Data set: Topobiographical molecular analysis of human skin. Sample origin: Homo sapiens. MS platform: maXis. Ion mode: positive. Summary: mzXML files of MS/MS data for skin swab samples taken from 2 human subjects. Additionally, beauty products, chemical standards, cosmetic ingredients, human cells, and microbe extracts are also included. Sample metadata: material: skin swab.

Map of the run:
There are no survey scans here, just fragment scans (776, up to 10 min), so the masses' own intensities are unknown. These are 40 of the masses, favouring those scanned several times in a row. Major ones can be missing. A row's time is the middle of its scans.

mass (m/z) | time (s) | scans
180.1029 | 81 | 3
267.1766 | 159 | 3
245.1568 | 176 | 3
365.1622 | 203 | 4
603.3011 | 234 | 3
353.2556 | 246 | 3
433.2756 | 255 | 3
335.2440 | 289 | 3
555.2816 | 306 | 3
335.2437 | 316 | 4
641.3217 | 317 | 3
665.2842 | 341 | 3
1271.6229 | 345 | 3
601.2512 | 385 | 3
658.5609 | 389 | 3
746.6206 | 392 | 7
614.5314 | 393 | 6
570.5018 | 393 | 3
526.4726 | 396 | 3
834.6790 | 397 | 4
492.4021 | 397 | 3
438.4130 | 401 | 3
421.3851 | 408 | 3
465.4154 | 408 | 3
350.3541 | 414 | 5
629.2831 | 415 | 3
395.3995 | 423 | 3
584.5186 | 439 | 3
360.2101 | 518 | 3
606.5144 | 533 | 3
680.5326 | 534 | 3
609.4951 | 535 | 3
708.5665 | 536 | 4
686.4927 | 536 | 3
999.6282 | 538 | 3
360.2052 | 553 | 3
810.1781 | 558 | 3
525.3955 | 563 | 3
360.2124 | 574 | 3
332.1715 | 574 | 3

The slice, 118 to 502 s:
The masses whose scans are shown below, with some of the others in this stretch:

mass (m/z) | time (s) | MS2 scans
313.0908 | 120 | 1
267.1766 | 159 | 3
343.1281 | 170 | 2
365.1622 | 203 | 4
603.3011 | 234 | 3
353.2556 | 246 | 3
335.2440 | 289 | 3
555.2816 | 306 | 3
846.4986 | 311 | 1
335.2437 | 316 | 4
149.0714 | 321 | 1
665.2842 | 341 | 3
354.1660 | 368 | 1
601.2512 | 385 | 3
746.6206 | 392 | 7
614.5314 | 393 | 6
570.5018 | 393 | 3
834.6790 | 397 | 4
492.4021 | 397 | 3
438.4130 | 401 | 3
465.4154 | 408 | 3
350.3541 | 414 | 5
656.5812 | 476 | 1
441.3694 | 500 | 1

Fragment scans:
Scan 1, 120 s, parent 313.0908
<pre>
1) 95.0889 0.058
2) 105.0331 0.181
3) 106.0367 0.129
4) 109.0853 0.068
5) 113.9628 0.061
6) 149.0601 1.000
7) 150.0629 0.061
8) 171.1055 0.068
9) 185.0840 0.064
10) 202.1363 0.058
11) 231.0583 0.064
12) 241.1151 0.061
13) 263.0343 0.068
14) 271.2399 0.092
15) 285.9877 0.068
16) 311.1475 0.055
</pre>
Tentative composition C14H17O8+. This spectrum alone may not be enough to confirm it. Confidence 0.51.
Fragment ions: 149.0601: C9H9O2+; 105.0331: C7H5O+

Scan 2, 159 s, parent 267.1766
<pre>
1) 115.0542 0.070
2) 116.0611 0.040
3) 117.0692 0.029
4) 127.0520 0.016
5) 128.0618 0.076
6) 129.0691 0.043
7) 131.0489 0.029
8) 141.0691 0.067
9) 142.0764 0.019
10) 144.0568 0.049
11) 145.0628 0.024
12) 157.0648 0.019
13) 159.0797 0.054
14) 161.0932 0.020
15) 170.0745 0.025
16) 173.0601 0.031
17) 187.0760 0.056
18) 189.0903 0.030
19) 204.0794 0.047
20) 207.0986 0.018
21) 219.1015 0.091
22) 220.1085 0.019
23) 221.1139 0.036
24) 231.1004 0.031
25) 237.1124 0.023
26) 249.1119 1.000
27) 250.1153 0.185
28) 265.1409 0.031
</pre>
Reads as calcium adduct ion (CaC13H27N2O+). Confidence 0.50.

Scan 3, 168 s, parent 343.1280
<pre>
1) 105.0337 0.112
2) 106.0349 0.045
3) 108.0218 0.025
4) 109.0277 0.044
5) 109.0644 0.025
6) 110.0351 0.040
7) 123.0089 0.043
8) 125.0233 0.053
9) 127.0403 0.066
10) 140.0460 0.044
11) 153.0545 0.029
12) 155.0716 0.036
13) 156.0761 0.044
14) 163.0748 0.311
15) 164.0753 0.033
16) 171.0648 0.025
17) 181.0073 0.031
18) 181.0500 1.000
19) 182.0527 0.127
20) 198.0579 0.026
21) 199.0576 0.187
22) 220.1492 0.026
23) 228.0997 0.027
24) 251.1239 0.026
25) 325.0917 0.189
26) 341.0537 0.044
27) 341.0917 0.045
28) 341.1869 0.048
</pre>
Tentative composition C13H24N2NaO5S+. This spectrum alone may not be enough to confirm it. Confidence 0.53.
Fragment ions: 163.0748: C10H11O2+; 125.0233: C6H5O3+; 109.0277: C6H5O2+; 105.0337: C7H5O+

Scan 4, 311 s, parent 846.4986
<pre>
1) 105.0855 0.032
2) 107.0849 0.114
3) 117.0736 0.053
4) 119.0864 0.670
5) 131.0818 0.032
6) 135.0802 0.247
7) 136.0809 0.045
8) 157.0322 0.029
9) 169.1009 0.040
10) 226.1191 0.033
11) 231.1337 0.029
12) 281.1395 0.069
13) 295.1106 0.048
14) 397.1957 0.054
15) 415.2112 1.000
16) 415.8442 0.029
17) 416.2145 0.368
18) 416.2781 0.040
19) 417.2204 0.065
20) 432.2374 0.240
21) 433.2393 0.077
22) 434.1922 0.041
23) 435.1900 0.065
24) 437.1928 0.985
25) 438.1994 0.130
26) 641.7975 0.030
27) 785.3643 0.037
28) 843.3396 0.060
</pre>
[2M+NH4]+ of C27H30N2O2; a weak lead is Asimadoline, CN(C(=O)C(c1ccccc1)c1ccccc1)C(CN1CCC(O)C1)c1ccccc1 or something close to it. Another ion of the same compound would help confirm this. Confidence 0.56.
Fragment ions: 438.1994: C29H28NO3+; 437.1928: C27H25N4O2+; 435.1900: C30H27O3+; 295.1106: C22H15O+; 281.1395: C16H17N4O+; 169.1009: C13H13+; 135.0802: C9H11O+; 119.0864: C9H11+; 107.0849: C8H11+

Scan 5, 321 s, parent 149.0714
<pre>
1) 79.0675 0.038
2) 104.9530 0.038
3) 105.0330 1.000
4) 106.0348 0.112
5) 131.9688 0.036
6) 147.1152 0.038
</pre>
Tentative composition C8H9N2O+. Confidence 0.55.
Fragment ions: 105.0330: C7H5O+ (loss of CH4N2)
Structure candidates for C8H8N2O [M+H]+, most likely first: 2-hydrazinylidene-1-phenylethanone, NN=CC(=O)c1ccccc1: 0.11; other: 0.89

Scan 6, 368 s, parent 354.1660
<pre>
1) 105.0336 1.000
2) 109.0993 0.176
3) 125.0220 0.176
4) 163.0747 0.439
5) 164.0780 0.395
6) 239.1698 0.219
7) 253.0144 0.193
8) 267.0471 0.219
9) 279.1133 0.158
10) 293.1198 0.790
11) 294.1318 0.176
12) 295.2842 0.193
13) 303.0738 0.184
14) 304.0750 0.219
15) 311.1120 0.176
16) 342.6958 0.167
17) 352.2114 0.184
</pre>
Tentative composition C21H24NO4+. A better scan would help confirm this.

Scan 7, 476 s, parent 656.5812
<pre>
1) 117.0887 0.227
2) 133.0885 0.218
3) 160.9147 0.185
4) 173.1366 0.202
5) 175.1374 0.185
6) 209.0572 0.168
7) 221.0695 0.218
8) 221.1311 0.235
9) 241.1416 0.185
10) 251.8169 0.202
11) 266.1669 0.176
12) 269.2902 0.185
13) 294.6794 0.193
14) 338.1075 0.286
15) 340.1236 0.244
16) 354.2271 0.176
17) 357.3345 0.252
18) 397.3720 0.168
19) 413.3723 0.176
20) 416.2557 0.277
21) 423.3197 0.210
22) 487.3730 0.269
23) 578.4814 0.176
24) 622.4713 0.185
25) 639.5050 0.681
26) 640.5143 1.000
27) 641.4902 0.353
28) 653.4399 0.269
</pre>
Tentative composition C39H78NO6+.

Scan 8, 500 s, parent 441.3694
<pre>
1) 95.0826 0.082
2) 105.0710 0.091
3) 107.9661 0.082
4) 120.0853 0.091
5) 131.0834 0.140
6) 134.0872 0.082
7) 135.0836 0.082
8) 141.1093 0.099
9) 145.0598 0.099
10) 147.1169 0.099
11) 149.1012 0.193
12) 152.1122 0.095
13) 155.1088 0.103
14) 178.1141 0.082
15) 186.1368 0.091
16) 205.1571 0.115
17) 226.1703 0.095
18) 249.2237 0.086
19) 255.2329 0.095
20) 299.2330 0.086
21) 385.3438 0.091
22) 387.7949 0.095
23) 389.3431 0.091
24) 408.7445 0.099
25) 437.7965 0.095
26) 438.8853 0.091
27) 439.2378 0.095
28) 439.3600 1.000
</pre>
Tentative composition C30H49O2+. A better scan would help confirm this.

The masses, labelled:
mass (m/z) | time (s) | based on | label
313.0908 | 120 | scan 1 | tentatively C14H17O8+
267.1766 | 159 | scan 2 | probably a calcium adduct ion
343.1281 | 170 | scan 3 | tentatively C13H24N2NaO5S+
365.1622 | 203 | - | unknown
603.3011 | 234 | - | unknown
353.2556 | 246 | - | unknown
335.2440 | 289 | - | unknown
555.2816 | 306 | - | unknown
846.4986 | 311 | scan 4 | tentatively Asimadoline or an isomer, C27H30N2O2 [2M+NH4]+
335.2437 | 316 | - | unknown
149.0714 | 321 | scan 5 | tentatively C8H9N2O+
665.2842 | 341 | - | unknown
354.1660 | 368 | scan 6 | tentatively C21H24NO4+
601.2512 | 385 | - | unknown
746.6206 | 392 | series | probably a PEG-type polymer or detergent, in a series 44.026 Da apart in neutral mass
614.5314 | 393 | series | probably a PEG-type polymer or detergent, in a series 44.026 Da apart in neutral mass
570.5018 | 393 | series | probably a PEG-type polymer or detergent, in a series 44.026 Da apart in neutral mass
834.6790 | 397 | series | probably a PEG-type polymer or detergent, in a series 44.026 Da apart in neutral mass
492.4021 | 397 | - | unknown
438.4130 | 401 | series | probably a PEG-type polymer or detergent, in a series 44.026 Da apart in neutral mass
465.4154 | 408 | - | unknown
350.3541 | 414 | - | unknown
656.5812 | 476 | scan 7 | tentatively C39H78NO6+
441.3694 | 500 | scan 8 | tentatively C30H49O2+